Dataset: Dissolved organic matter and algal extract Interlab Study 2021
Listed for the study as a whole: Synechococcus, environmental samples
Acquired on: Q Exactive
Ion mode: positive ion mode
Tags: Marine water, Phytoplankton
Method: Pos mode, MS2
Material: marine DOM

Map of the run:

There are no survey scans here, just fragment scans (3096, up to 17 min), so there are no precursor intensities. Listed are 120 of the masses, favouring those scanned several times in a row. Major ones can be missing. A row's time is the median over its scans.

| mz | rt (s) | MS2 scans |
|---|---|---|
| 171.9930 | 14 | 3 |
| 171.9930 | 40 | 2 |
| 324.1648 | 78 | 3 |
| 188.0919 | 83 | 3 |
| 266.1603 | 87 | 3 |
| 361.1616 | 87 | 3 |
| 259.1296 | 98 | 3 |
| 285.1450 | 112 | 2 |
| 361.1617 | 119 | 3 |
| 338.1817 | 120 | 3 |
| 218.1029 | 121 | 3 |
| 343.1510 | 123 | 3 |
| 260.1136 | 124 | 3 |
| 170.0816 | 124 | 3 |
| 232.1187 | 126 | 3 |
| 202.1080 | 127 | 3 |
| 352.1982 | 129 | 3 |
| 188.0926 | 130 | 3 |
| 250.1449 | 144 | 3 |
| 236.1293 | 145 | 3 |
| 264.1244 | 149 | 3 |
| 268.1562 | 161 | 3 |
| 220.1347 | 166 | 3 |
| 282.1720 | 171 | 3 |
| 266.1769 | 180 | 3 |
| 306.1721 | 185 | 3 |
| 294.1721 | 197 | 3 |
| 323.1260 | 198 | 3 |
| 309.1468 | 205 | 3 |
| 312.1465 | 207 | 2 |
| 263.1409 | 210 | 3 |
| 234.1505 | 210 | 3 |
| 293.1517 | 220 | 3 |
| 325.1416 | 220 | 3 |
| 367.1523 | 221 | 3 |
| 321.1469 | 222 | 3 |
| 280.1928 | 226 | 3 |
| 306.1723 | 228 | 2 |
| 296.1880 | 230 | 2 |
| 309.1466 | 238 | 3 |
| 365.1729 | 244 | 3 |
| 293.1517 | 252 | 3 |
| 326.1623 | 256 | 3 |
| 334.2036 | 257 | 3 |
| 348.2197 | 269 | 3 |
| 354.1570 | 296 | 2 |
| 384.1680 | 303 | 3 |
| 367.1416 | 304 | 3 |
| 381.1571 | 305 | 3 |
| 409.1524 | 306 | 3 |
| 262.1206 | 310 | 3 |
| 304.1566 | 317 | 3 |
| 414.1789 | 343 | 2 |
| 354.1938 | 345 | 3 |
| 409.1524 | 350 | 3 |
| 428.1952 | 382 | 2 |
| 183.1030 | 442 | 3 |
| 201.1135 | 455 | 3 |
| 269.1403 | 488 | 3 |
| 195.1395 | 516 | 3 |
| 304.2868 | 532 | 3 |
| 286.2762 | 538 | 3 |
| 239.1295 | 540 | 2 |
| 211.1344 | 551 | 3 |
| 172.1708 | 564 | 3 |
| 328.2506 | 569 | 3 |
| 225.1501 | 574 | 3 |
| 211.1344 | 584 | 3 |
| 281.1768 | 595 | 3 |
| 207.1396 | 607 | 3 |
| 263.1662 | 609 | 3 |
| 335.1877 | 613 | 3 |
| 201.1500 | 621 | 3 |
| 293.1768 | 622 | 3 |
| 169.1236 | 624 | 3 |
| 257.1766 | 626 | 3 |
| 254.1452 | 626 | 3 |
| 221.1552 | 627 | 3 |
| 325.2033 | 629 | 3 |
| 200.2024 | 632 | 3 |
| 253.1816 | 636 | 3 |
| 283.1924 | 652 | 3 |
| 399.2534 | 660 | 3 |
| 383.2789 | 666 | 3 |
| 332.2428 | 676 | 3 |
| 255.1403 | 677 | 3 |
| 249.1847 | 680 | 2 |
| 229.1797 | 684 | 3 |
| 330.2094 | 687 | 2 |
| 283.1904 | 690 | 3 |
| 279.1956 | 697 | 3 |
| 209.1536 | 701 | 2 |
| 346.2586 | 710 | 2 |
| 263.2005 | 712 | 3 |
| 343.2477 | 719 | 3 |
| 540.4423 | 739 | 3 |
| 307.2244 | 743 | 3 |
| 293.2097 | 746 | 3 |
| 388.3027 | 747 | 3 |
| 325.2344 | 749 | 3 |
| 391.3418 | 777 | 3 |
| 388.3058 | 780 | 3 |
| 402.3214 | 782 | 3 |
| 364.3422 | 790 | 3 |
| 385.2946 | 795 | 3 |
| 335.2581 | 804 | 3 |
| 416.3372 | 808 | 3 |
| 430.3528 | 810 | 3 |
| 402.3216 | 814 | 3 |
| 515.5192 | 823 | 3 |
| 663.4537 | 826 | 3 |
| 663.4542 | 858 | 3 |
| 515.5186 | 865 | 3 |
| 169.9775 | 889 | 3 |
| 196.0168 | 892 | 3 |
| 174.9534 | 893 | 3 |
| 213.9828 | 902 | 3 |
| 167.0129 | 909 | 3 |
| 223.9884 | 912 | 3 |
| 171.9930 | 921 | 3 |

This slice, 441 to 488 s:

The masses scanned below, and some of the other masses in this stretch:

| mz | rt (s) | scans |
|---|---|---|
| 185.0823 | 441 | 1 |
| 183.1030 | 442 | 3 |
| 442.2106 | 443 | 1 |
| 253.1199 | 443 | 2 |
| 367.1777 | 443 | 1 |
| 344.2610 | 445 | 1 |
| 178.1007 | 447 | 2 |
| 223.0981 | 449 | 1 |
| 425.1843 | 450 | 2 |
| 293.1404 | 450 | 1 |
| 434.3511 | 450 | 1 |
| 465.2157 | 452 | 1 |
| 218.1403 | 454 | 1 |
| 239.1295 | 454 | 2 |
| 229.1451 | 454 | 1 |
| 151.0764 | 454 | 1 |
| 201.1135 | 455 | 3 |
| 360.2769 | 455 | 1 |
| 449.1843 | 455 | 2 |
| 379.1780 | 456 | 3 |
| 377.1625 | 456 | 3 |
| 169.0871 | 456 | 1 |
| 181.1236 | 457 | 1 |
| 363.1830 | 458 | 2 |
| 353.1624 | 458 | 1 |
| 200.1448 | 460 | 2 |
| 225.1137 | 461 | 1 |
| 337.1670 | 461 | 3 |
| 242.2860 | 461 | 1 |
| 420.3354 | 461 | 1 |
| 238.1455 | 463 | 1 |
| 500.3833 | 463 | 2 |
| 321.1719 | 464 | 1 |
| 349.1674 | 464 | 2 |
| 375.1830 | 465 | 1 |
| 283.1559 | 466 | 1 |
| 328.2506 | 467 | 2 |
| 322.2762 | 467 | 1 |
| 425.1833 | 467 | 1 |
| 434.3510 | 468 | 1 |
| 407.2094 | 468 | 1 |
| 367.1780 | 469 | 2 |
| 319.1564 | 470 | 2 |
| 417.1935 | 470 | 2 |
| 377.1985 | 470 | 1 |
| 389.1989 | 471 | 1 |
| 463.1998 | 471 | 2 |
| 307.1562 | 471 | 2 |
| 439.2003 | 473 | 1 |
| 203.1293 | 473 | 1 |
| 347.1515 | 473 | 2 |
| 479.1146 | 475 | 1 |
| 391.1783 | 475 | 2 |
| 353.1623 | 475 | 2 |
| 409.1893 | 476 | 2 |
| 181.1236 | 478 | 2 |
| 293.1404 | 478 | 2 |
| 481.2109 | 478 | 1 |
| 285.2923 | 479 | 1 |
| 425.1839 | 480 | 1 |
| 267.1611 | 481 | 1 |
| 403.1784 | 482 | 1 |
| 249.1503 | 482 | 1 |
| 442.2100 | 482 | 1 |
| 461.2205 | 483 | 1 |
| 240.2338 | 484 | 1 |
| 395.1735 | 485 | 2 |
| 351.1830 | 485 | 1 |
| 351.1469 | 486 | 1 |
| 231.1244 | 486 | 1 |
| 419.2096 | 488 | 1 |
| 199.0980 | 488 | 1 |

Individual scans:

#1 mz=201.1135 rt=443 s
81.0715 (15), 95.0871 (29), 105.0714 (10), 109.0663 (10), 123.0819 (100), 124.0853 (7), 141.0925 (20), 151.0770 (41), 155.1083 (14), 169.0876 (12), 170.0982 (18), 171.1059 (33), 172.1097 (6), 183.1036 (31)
Likely formula C10H16O4 ([M+H]+, ion C10H17O4+).
Chance of each structure for C10H16O4 [M+H]+: COC(=O)C1C(CC=O)CC(O)C1C: 13% | COC(=O)C1CC2CCC1C(O)C2O: 5% | 2-(4-methoxycarbonylcyclohexyl)acetic acid, COC(=O)C1CCC(CC(=O)O)CC1: 4% | methyl 5-(5-oxooxolan-2-yl)pentanoate, COC(=O)CCCCC1CCC(=O)O1: 3% | not listed: 75%
Fragment ions: 81.0715: C6H9+ | 95.0871: C7H11+ | 105.0714: C8H9+ | 109.0663: C7H9O+ loss of C3H8O3 | 141.0925: C8H13O2+ loss of C2H4O2 | 151.0770: C9H11O2+ | 155.1083: C9H15O2+ loss of CH2O2 | 169.0876: C9H13O3+ loss of CH4O | 183.1036: C10H15O3+ loss of H2O

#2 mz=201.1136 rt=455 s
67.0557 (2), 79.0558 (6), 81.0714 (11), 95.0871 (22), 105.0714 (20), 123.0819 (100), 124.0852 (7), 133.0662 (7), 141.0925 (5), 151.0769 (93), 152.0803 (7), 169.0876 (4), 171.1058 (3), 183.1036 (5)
Ion formula C10H17O4+; adduct and structure open.
Fragment ions: 79.0558: C6H7+ | 81.0714: C6H9+ | 95.0871: C7H11+ | 105.0714: C8H9+ | 133.0662: C9H9O+ | 141.0925: C8H13O2+ loss of C2H4O2 | 151.0769: C9H11O2+ | 183.1036: C10H15O3+ loss of H2O

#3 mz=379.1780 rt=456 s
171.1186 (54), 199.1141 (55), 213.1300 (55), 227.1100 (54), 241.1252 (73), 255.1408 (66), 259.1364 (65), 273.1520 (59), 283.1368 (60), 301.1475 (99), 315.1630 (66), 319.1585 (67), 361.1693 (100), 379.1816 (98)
Likely formula C20H26O7 ([M+H]+, ion C20H27O7+).
Fragment ions: 171.1186: C13H15+ | 199.1141: C14H15O+ | 213.1300: C15H17O+ | 227.1100: C15H15O2+ | 241.1252: C16H17O2+ | 255.1408: C17H19O2+ | 259.1364: C16H19O3+ | 273.1520: C17H21O3+ | 283.1368: C18H19O3+ | 301.1475: C18H21O4+ loss of C2H6O3 | 315.1630: C19H23O4+ loss of CH2O2 + H2O | 319.1585: C18H23O5+ loss of C2H4O2 | 361.1693: C20H25O6+ loss of H2O | 379.1816: C20H27O7+ precursor

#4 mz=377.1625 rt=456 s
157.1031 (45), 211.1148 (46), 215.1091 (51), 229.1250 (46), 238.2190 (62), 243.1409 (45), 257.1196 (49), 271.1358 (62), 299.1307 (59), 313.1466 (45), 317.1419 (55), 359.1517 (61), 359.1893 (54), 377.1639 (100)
Ion formula C20H25O7+; adduct and structure open.
Fragment ions: 157.1031: C12H13+ | 211.1148: C15H15O+ | 215.1091: C14H15O2+ | 229.1250: C15H17O2+ | 243.1409: C16H19O2+ | 257.1196: C16H17O3+ | 271.1358: C17H19O3+ | 299.1307: C18H19O4+ loss of C2H6O3 | 313.1466: C19H21O4+ loss of CH2O2 + H2O | 317.1419: C18H21O5+ loss of C2H4O2 | 359.1517: C20H23O6+ loss of H2O | 377.1639: C20H25O7+ precursor

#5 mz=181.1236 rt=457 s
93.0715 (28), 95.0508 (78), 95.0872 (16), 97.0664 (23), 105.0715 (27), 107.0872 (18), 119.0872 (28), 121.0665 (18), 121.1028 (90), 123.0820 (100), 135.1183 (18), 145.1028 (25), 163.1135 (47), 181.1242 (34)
Ion formula C11H17O2+; adduct and structure open.
Fragment ions: 93.0715: C7H9+ loss of C4H8O2 | 95.0508: C6H7O+ loss of C5H10O | 95.0872: C7H11+ loss of C4H6O2 | 97.0664: C6H9O+ loss of C5H8O | 105.0715: C8H9+ loss of C3H8O2 | 107.0872: C8H11+ loss of C3H6O2 | 119.0872: C9H11+ loss of C2H6O2 | 121.0665: C8H9O+ loss of C3H8O | 135.1183: C10H15+ loss of CH2O2 | 163.1135: C11H15O+ loss of H2O | 181.1242: C11H17O2+ precursor

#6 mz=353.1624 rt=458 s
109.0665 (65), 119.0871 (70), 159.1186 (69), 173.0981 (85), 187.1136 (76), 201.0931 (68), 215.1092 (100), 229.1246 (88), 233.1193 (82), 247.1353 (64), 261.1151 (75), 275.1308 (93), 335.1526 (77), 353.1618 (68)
Likely formula C18H24O7 ([M+H]+, ion C18H25O7+).
Fragment ions: 109.0665: C7H9O+ | 119.0871: C9H11+ | 159.1186: C12H15+ | 173.0981: C12H13O+ | 187.1136: C13H15O+ | 201.0931: C13H13O2+ | 215.1092: C14H15O2+ | 229.1246: C15H17O2+ | 233.1193: C14H17O3+ | 247.1353: C15H19O3+ | 261.1151: C15H17O4+ loss of C3H8O3 | 275.1308: C16H19O4+ loss of C2H6O3 | 335.1526: C18H23O6+ loss of H2O | 353.1618: C18H25O7+ precursor

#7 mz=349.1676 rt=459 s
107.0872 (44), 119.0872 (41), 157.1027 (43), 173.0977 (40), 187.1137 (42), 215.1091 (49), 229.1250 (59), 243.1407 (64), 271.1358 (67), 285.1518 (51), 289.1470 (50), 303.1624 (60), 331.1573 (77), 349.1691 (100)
Ion formula C19H25O6+; adduct and structure open.
Fragment ions: 107.0872: C8H11+ | 119.0872: C9H11+ | 157.1027: C12H13+ | 173.0977: C12H13O+ | 187.1137: C13H15O+ | 215.1091: C14H15O2+ | 229.1250: C15H17O2+ | 243.1407: C16H19O2+ | 271.1358: C17H19O3+ loss of C2H6O3 | 285.1518: C18H21O3+ loss of CH2O2 + H2O | 289.1470: C17H21O4+ loss of C2H4O2 | 303.1624: C18H23O4+ loss of CH2O2 | 331.1573: C19H23O5+ loss of H2O | 349.1691: C19H25O6+ precursor

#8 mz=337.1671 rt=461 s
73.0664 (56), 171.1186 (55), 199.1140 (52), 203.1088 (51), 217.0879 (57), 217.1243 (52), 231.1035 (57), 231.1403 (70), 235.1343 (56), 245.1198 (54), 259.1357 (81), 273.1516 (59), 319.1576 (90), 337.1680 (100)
Ion formula C18H25O6+; adduct and structure open.
Fragment ions: 73.0664: C4H9O+ | 171.1186: C13H15+ | 199.1140: C14H15O+ | 203.1088: C13H15O2+ | 217.0879: C13H13O3+ | 217.1243: C14H17O2+ | 231.1035: C14H15O3+ | 231.1403: C15H19O2+ | 235.1343: C14H19O3+ | 245.1198: C15H17O3+ loss of C3H8O3 | 259.1357: C16H19O3+ loss of C2H6O3 | 273.1516: C17H21O3+ loss of CH2O2 + H2O | 319.1576: C18H23O5+ loss of H2O | 337.1680: C18H25O6+ precursor

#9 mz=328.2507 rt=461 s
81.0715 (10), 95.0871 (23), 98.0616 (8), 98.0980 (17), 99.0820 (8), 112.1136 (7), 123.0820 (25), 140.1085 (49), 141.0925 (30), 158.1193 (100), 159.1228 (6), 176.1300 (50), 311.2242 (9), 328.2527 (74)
C18H33NO4, [M+H]+: CC(C)CC1NC(=O)CCCCCCCC(C)OC(=O)CC1O or an isomer (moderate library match).
Fragment ions: 112.1136: C7H14N+ | 140.1085: C8H14NO+ | 158.1193: C8H16NO2+ | 176.1300: C8H18NO3+ | 328.2527: C18H34NO4+ precursor

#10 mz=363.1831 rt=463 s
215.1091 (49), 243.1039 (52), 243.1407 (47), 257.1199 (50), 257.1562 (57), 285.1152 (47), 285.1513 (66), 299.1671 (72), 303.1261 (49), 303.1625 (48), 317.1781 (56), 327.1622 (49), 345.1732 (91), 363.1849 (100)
Likely formula C20H26O6 ([M+H]+, ion C20H27O6+).
Fragment ions: 215.1091: C14H15O2+ | 243.1039: C15H15O3+ | 243.1407: C16H19O2+ | 257.1199: C16H17O3+ | 257.1562: C17H21O2+ | 285.1152: C17H17O4+ | 285.1513: C18H21O3+ loss of C2H6O3 | 299.1671: C19H23O3+ loss of CH2O2 + H2O | 303.1261: C17H19O5+ loss of C3H8O | 303.1625: C18H23O4+ loss of C2H4O2 | 317.1781: C19H25O4+ loss of CH2O2 | 327.1622: C20H23O4+ loss of 2 H2O | 345.1732: C20H25O5+ loss of H2O | 363.1849: C20H27O6+ precursor

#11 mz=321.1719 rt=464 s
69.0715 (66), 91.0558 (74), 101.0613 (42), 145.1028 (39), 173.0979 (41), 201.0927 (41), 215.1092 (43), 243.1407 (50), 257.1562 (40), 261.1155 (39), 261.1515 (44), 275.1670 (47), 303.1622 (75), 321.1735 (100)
Likely formula C18H24O5 ([M+H]+, ion C18H25O5+).
Fragment ions: 69.0715: C5H9+ | 91.0558: C7H7+ | 101.0613: C5H9O2+ | 173.0979: C12H13O+ | 201.0927: C13H13O2+ | 215.1092: C14H15O2+ | 243.1407: C16H19O2+ loss of C2H6O3 | 257.1562: C17H21O2+ loss of CH2O2 + H2O | 261.1155: C15H17O4+ loss of C3H8O | 261.1515: C16H21O3+ loss of C2H4O2 | 275.1670: C17H23O3+ loss of CH2O2 | 303.1622: C18H23O4+ loss of H2O | 321.1735: C18H25O5+ precursor

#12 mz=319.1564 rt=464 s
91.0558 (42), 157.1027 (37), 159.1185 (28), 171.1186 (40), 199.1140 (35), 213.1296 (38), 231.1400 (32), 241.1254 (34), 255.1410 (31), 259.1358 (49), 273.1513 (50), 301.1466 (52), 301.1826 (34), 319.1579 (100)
Ion formula C18H23O5+; adduct and structure open.
Fragment ions: 91.0558: C7H7+ | 157.1027: C12H13+ | 159.1185: C12H15+ | 171.1186: C13H15+ | 199.1140: C14H15O+ | 213.1296: C15H17O+ | 231.1400: C15H19O2+ loss of C3H4O3 | 241.1254: C16H17O2+ loss of C2H6O3 | 255.1410: C17H19O2+ loss of CH2O2 + H2O | 259.1358: C16H19O3+ loss of C2H4O2 | 273.1513: C17H21O3+ loss of CH2O2 | 301.1466: C18H21O4+ loss of H2O | 319.1579: C18H23O5+ precursor

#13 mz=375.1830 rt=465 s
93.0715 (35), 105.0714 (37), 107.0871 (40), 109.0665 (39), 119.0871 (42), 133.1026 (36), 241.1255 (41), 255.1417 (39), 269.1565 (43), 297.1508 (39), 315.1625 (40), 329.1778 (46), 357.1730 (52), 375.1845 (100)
Ion formula C21H27O6+; adduct and structure open.
Fragment ions: 93.0715: C7H9+ | 105.0714: C8H9+ | 107.0871: C8H11+ | 109.0665: C7H9O+ | 119.0871: C9H11+ | 241.1255: C16H17O2+ | 255.1417: C17H19O2+ | 269.1565: C18H21O2+ | 297.1508: C19H21O3+ loss of C2H6O3 | 315.1625: C19H23O4+ loss of C2H4O2 | 329.1778: C20H25O4+ loss of CH2O2 | 357.1730: C21H25O5+ loss of H2O | 375.1845: C21H27O6+ precursor

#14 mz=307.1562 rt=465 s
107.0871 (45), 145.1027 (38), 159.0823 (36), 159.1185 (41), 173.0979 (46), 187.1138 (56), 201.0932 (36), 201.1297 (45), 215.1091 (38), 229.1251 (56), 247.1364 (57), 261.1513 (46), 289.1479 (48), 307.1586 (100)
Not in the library, but it fragments like Damsin (C=C1C(=O)OC2C1CCC(C)C1CCC(=O)C12C) offset by +58.0055 = +C2H2O2. That gives C17H22O5 ([M+H]+). The link is tentative.
Fragment ions: 107.0871: C8H11+ | 159.1185: C12H15+ | 173.0979: C12H13O+ | 187.1138: C13H15O+ | 201.0932: C13H13O2+ | 215.1091: C14H15O2+ loss of C3H8O3 | 229.1251: C15H17O2+ loss of C2H6O3 | 247.1364: C15H19O3+ loss of C2H4O2 | 261.1513: C16H21O3+ loss of CH2O2 | 289.1479: C17H21O4+ loss of H2O | 307.1586: C17H23O5+ precursor

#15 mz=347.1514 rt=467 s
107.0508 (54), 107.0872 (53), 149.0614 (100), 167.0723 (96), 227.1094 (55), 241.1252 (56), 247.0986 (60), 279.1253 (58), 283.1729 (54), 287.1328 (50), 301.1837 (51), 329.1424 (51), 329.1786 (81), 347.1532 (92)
Ion formula C19H23O6+; adduct and structure open.
Fragment ions: 107.0508: C7H7O+ | 107.0872: C8H11+ | 149.0614: C9H9O2+ | 167.0723: C9H11O3+ | 227.1094: C15H15O2+ | 241.1252: C16H17O2+ | 247.0986: C14H15O4+ | 279.1253: C15H19O5+ loss of C4H4O | 329.1424: C19H21O5+ loss of H2O | 347.1532: C19H23O6+ precursor

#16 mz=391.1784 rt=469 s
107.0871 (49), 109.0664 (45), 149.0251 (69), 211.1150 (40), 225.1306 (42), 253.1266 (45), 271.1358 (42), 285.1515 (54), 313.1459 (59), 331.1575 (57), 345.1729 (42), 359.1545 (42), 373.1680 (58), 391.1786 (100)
Ion formula C21H27O7+; adduct and structure open.
Fragment ions: 107.0871: C8H11+ | 109.0664: C7H9O+ | 149.0251: C8H5O3+ | 211.1150: C15H15O+ | 225.1306: C16H17O+ | 271.1358: C17H19O3+ | 285.1515: C18H21O3+ | 313.1459: C19H21O4+ loss of C2H6O3 | 331.1575: C19H23O5+ loss of C2H4O2 | 345.1729: C20H25O5+ loss of CH2O2 | 359.1545: C20H23O6+ loss of CH4O | 373.1680: C21H25O6+ loss of H2O | 391.1786: C21H27O7+ precursor

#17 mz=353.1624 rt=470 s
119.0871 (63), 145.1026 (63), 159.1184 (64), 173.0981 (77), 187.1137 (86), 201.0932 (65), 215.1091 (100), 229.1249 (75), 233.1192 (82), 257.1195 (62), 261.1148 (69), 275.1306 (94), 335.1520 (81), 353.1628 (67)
Likely formula C18H24O7 ([M+H]+, ion C18H25O7+).
Fragment ions: 119.0871: C9H11+ | 159.1184: C12H15+ | 173.0981: C12H13O+ | 187.1137: C13H15O+ | 201.0932: C13H13O2+ | 215.1091: C14H15O2+ | 229.1249: C15H17O2+ | 233.1192: C14H17O3+ | 257.1195: C16H17O3+ | 261.1148: C15H17O4+ loss of C3H8O3 | 275.1306: C16H19O4+ loss of C2H6O3 | 335.1520: C18H23O6+ loss of H2O | 353.1628: C18H25O7+ precursor

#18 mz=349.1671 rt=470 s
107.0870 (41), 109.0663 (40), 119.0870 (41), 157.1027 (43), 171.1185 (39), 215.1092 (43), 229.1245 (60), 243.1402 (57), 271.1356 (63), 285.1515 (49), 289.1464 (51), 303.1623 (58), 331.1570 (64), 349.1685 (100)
Likely formula C19H24O6 ([M+H]+, ion C19H25O6+).
Fragment ions: 107.0870: C8H11+ | 109.0663: C7H9O+ | 119.0870: C9H11+ | 157.1027: C12H13+ | 171.1185: C13H15+ | 215.1092: C14H15O2+ | 229.1245: C15H17O2+ | 243.1402: C16H19O2+ | 271.1356: C17H19O3+ loss of C2H6O3 | 285.1515: C18H21O3+ loss of CH2O2 + H2O | 289.1464: C17H21O4+ loss of C2H4O2 | 303.1623: C18H23O4+ loss of CH2O2 | 331.1570: C19H23O5+ loss of H2O | 349.1685: C19H25O6+ precursor

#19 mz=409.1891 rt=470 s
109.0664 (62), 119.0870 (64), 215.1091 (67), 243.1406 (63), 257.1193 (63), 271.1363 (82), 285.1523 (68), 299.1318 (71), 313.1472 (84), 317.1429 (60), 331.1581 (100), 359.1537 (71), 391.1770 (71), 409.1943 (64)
Reads as calcium adduct ion (CaC17H36NO5Cl+).

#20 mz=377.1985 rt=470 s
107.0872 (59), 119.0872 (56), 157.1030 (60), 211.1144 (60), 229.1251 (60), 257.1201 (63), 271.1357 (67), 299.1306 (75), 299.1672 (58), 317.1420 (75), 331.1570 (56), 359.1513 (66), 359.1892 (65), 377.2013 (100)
Likely formula C21H28O6 ([M+H]+, ion C21H29O6+).
Fragment ions: 107.0872: C8H11+ | 119.0872: C9H11+ | 157.1030: C12H13+ | 211.1144: C15H15O+ | 229.1251: C15H17O2+ | 257.1201: C16H17O3+ | 271.1357: C17H19O3+ | 299.1306: C18H19O4+ | 299.1672: C19H23O3+ loss of C2H6O3 | 317.1420: C18H21O5+ loss of C3H8O | 331.1570: C19H23O5+ loss of C2H6O | 359.1892: C21H27O5+ loss of H2O | 377.2013: C21H29O6+ precursor

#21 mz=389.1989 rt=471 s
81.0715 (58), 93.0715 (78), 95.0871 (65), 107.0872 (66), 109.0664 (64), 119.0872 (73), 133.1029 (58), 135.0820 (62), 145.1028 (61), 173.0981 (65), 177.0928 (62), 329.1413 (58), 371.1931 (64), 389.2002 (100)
Ion formula C22H29O6+; adduct and structure open.
Fragment ions: 81.0715: C6H9+ | 93.0715: C7H9+ | 95.0871: C7H11+ | 107.0872: C8H11+ | 109.0664: C7H9O+ | 119.0872: C9H11+ | 173.0981: C12H13O+ | 177.0928: C11H13O2+ | 329.1413: C19H21O5+ loss of C3H8O | 389.2002: C22H29O6+ precursor

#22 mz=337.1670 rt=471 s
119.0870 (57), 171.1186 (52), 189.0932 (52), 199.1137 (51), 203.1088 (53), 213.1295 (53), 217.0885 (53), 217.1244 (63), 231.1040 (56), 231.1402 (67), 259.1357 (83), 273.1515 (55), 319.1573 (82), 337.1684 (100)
Likely formula C18H24O6 ([M+H]+, ion C18H25O6+).
Fragment ions: 119.0870: C9H11+ | 171.1186: C13H15+ | 189.0932: C12H13O2+ | 199.1137: C14H15O+ | 203.1088: C13H15O2+ | 213.1295: C15H17O+ | 217.0885: C13H13O3+ | 217.1244: C14H17O2+ | 231.1040: C14H15O3+ | 231.1402: C15H19O2+ | 259.1357: C16H19O3+ loss of C2H6O3 | 273.1515: C17H21O3+ loss of CH2O2 + H2O | 319.1573: C18H23O5+ loss of H2O | 337.1684: C18H25O6+ precursor

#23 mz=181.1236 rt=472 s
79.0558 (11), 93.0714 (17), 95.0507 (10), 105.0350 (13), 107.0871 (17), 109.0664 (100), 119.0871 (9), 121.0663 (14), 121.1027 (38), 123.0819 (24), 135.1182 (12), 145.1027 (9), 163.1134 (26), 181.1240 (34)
Ion formula C11H17O2+; adduct and structure open.
Fragment ions: 79.0558: C6H7+ | 93.0714: C7H9+ loss of C4H8O2 | 95.0507: C6H7O+ loss of C5H10O | 107.0871: C8H11+ loss of C3H6O2 | 109.0664: C7H9O+ loss of C4H8O | 119.0871: C9H11+ loss of C2H6O2 | 121.0663: C8H9O+ loss of C3H8O | 135.1182: C10H15+ loss of CH2O2 | 163.1134: C11H15O+ loss of H2O | 181.1240: C11H17O2+ precursor

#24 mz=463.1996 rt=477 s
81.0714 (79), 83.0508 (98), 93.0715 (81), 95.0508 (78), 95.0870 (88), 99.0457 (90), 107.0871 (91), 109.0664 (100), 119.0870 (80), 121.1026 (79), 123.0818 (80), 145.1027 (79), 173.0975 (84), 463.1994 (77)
Ion formula C24H31O9+; adduct and structure open.
Fragment ions: 81.0714: C6H9+ | 83.0508: C5H7O+ | 93.0715: C7H9+ | 95.0508: C6H7O+ | 95.0870: C7H11+ | 99.0457: C5H7O2+ | 107.0871: C8H11+ | 109.0664: C7H9O+ | 119.0870: C9H11+ | 173.0975: C12H13O+ | 463.1994: C24H31O9+ precursor

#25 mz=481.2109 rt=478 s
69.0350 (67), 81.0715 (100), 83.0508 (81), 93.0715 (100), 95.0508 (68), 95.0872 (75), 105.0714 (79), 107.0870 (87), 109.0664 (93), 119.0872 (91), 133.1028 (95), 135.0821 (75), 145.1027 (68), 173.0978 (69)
Likely formula C24H32O10 ([M+H]+, ion C24H33O10+).
Fragment ions: 69.0350: C4H5O+ | 81.0715: C6H9+ | 83.0508: C5H7O+ | 93.0715: C7H9+ | 95.0508: C6H7O+ | 95.0872: C7H11+ | 105.0714: C8H9+ | 107.0870: C8H11+ | 109.0664: C7H9O+ | 119.0872: C9H11+ | 173.0978: C12H13O+

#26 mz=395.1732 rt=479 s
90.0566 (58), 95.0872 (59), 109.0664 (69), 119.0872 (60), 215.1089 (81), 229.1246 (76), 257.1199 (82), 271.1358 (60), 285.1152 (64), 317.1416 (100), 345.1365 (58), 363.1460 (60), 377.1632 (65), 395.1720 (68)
Likely formula C20H26O8 ([M+H]+, ion C20H27O8+).
Fragment ions: 95.0872: C7H11+ | 109.0664: C7H9O+ | 119.0872: C9H11+ | 215.1089: C14H15O2+ | 229.1246: C15H17O2+ | 257.1199: C16H17O3+ | 271.1358: C17H19O3+ | 285.1152: C17H17O4+ | 317.1416: C18H21O5+ loss of C2H6O3 | 345.1365: C19H21O6+ | 363.1460: C19H23O7+ loss of CH4O | 377.1632: C20H25O7+ loss of H2O | 395.1720: C20H27O8+ precursor

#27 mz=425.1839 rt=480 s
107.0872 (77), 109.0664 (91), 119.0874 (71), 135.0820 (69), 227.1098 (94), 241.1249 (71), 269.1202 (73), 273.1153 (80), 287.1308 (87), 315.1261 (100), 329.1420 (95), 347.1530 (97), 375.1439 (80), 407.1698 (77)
Ion formula C21H29O9+; adduct and structure open.
Fragment ions: 107.0872: C8H11+ | 109.0664: C7H9O+ | 119.0874: C9H11+ | 227.1098: C15H15O2+ | 241.1249: C16H17O2+ | 273.1153: C16H17O4+ | 287.1308: C17H19O4+ | 315.1261: C18H19O5+ | 329.1420: C19H21O5+ | 347.1530: C19H23O6+ loss of C2H6O3

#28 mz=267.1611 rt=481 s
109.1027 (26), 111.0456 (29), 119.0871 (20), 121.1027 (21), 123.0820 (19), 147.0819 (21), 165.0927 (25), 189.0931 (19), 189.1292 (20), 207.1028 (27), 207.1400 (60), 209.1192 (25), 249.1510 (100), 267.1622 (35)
Ion formula C15H23O4+; adduct and structure open.
Fragment ions: 109.1027: C8H13+ | 111.0456: C6H7O2+ | 119.0871: C9H11+ | 147.0819: C10H11O+ | 165.0927: C10H13O2+ | 189.0931: C12H13O2+ | 189.1292: C13H17O+ loss of C2H6O3 | 207.1400: C13H19O2+ loss of C2H4O2 | 209.1192: C12H17O3+ loss of C3H6O | 249.1510: C15H21O3+ loss of H2O | 267.1622: C15H23O4+ precursor

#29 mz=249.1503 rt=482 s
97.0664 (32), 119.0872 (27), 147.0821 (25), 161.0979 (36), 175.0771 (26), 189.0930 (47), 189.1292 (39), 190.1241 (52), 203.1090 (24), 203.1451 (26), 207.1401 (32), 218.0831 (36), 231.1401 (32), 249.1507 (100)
Likely formula C15H20O3 ([M+H]+, ion C15H21O3+).
Fragment ions: 97.0664: C6H9O+ | 119.0872: C9H11+ | 147.0821: C10H11O+ | 161.0979: C11H13O+ loss of C4H8O2 | 175.0771: C11H11O2+ loss of C4H10O | 189.0930: C12H13O2+ loss of C3H8O | 189.1292: C13H17O+ loss of C2H4O2 | 203.1090: C13H15O2+ loss of C2H6O | 203.1451: C14H19O+ loss of CH2O2 | 207.1401: C13H19O2+ loss of C2H2O | 231.1401: C15H19O2+ loss of H2O | 249.1507: C15H21O3+ precursor

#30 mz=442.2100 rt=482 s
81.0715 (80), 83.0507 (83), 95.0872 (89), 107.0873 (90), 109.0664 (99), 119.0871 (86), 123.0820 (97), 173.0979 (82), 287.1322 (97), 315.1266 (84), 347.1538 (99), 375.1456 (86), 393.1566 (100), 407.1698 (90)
Ion formula probably C21H32NO9+.
Fragment ions: 81.0715: C6H9+ | 83.0507: C5H7O+ | 95.0872: C7H11+ | 107.0873: C8H11+ | 109.0664: C7H9O+ | 119.0871: C9H11+ | 173.0979: C12H13O+ | 315.1266: C18H19O5+ | 347.1538: C19H23O6+

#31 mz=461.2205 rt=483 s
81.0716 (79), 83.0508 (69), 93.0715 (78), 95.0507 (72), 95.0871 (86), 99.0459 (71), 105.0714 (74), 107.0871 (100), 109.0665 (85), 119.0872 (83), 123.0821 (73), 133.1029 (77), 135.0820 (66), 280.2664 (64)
Ion formula probably C25H33O8+.
Fragment ions: 81.0716: C6H9+ | 83.0508: C5H7O+ | 93.0715: C7H9+ | 95.0507: C6H7O+ | 95.0871: C7H11+ | 99.0459: C5H7O2+ | 105.0714: C8H9+ | 107.0871: C8H11+ | 109.0665: C7H9O+ | 119.0872: C9H11+

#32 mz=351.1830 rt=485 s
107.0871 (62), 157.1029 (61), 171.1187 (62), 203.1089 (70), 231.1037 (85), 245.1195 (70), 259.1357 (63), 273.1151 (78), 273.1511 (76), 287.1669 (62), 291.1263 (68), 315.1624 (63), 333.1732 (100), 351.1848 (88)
Likely formula C19H26O6 ([M+H]+, ion C19H27O6+).
Fragment ions: 107.0871: C8H11+ | 157.1029: C12H13+ | 171.1187: C13H15+ | 203.1089: C13H15O2+ | 231.1037: C14H15O3+ | 245.1195: C15H17O3+ | 259.1357: C16H19O3+ loss of C3H8O3 | 273.1151: C16H17O4+ | 273.1511: C17H21O3+ loss of C2H6O3 | 287.1669: C18H23O3+ loss of CH2O2 + H2O | 291.1263: C16H19O5+ loss of C3H8O | 315.1624: C19H23O4+ loss of 2 H2O | 333.1732: C19H25O5+ loss of H2O | 351.1848: C19H27O6+ precursor

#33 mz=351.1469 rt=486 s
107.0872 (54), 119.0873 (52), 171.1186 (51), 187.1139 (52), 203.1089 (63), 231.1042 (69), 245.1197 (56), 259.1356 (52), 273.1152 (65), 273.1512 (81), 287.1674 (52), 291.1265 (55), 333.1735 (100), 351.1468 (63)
Ion formula probably C18H23O7+.
Fragment ions: 107.0872: C8H11+ | 119.0873: C9H11+ | 171.1186: C13H15+ | 187.1139: C13H15O+ | 203.1089: C13H15O2+ | 231.1042: C14H15O3+ | 245.1197: C15H17O3+ | 259.1356: C16H19O3+ loss of C2H4O4 | 273.1152: C16H17O4+ loss of C2H6O3 | 273.1512: C17H21O3+ loss of CH2O4 | 291.1265: C16H19O5+ loss of C2H4O2 | 351.1468: C18H23O7+ precursor

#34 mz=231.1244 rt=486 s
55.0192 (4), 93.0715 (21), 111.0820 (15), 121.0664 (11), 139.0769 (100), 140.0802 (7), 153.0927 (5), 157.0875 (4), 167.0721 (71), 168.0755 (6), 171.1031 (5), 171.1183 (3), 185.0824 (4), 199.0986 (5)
Likely formula C11H18O5 ([M+H]+, ion C11H19O5+).
Chance of each structure for C11H18O5 [M+H]+: dimethyl 4-oxononanedioate, COC(=O)CCCCC(=O)CCC(=O)OC: 18% | not listed: 82%
Fragment ions: 93.0715: C7H9+ | 111.0820: C7H11O+ | 121.0664: C8H9O+ | 139.0769: C8H11O2+ loss of C3H8O3 | 153.0927: C9H13O2+ loss of C2H6O3 | 157.0875: C8H13O3+ loss of C3H6O2 | 167.0721: C9H11O3+ | 171.1031: C9H15O3+ loss of C2H4O2 | 185.0824: C9H13O4+ loss of C2H6O | 199.0986: C10H15O4+ loss of CH4O

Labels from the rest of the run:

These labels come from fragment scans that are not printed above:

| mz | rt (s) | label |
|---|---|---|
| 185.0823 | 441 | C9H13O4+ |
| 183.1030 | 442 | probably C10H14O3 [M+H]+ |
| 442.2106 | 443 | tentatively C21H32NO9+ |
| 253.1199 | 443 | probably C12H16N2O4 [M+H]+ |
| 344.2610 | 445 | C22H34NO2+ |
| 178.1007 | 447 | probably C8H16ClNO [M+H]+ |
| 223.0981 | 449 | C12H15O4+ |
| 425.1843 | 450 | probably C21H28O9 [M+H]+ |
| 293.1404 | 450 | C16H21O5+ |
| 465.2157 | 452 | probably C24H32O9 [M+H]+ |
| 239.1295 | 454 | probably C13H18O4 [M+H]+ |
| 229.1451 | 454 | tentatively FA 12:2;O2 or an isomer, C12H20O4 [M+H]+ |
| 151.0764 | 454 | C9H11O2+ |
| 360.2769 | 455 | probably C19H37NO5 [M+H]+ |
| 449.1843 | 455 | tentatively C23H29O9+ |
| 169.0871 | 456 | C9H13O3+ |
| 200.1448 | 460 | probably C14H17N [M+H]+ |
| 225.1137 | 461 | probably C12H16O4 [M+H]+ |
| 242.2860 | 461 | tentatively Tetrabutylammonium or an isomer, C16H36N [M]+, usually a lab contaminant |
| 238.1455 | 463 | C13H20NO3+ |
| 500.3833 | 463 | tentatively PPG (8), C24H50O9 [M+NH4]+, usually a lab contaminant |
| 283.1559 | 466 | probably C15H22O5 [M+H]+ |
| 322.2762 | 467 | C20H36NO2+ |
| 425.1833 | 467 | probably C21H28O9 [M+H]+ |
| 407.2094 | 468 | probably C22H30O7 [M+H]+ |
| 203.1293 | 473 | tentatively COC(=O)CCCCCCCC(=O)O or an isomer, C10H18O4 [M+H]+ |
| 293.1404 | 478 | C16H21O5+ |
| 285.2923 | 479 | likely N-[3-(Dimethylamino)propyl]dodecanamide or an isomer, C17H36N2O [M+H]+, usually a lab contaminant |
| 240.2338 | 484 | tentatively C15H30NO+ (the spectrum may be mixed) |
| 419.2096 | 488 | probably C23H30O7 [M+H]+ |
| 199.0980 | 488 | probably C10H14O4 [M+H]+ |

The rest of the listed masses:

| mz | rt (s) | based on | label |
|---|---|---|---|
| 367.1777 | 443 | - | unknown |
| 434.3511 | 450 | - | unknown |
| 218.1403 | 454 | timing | probably [M+NH4]+ of the molecule that gives 201.1135 (C10H16O4) |
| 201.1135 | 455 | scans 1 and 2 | probably C10H16O4 [M+H]+ |
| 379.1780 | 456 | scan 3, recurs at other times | probably C20H26O7 [M+H]+ (perhaps background, or a peak's tail) |
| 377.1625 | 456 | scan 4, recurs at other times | C20H25O7+ (perhaps background, or a peak's tail) |
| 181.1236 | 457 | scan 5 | C11H17O2+ |
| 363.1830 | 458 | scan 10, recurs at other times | probably C20H26O6 [M+H]+ (perhaps background, or a peak's tail) |
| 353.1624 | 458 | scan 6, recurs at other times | probably C18H24O7 [M+H]+ (perhaps background, or a peak's tail) |
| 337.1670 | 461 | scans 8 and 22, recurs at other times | probably C18H24O6 [M+H]+ (perhaps background, or a peak's tail) |
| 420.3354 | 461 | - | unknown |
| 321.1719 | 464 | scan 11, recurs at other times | probably C18H24O5 [M+H]+ (perhaps background, or a peak's tail) |
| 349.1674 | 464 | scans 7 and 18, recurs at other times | probably C19H24O6 [M+H]+ (perhaps background, or a peak's tail) |
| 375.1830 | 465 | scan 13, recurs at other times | C21H27O6+ (perhaps background, or a peak's tail) |
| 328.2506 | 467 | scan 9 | tentatively CC(C)CC1NC(=O)CCCCCCCC(C)OC(=O)CC1O or an isomer, C18H33NO4 [M+H]+ |
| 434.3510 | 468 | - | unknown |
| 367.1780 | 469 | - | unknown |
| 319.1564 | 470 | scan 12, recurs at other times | C18H23O5+ (perhaps background, or a peak's tail) |
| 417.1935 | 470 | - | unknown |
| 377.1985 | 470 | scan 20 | probably C21H28O6 [M+H]+ |
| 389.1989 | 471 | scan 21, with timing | probably [M+H-H2O]+ of the molecule that gives 407.2094 (C22H30O7) |
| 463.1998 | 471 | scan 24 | C24H31O9+ |
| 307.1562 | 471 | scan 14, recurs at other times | probably C17H22O5 [M+H]+ (perhaps background, or a peak's tail) |
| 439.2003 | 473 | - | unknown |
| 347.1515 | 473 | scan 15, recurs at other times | C19H23O6+ (perhaps background, or a peak's tail) |
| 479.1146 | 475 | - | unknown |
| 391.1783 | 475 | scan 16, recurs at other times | C21H27O7+ (perhaps background, or a peak's tail) |
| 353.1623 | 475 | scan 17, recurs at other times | probably C18H24O7 [M+H]+ (perhaps background, or a peak's tail) |
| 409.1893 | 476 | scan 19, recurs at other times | probably a calcium adduct ion (perhaps background, or a peak's tail) |
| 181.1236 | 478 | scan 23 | C11H17O2+ |
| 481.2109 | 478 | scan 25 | probably C24H32O10 [M+H]+ |
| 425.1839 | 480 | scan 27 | C21H29O9+ |
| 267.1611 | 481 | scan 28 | C15H23O4+ |
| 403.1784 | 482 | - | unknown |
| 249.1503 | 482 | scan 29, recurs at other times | probably C15H20O3 [M+H]+ (perhaps background, or a peak's tail) |
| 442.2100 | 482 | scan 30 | tentatively C21H32NO9+ |
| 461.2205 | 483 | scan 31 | tentatively C25H33O8+ |
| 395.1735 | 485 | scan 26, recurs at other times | probably C20H26O8 [M+H]+ (perhaps background, or a peak's tail) |
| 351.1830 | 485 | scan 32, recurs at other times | probably C19H26O6 [M+H]+ (perhaps background, or a peak's tail) |
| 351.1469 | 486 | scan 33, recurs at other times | tentatively C18H23O7+ (perhaps background, or a peak's tail) |
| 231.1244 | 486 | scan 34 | probably C11H18O5 [M+H]+ |

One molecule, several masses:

- At 455 s, 2 masses probably come from one molecule, C10H16O4: 201.1135 [M+H]+ and 218.1403 [M+NH4]+.
- At 468 s, 2 masses probably come from one molecule, C22H30O7: 407.2094 [M+H]+ and 389.1989 [M+H-H2O]+.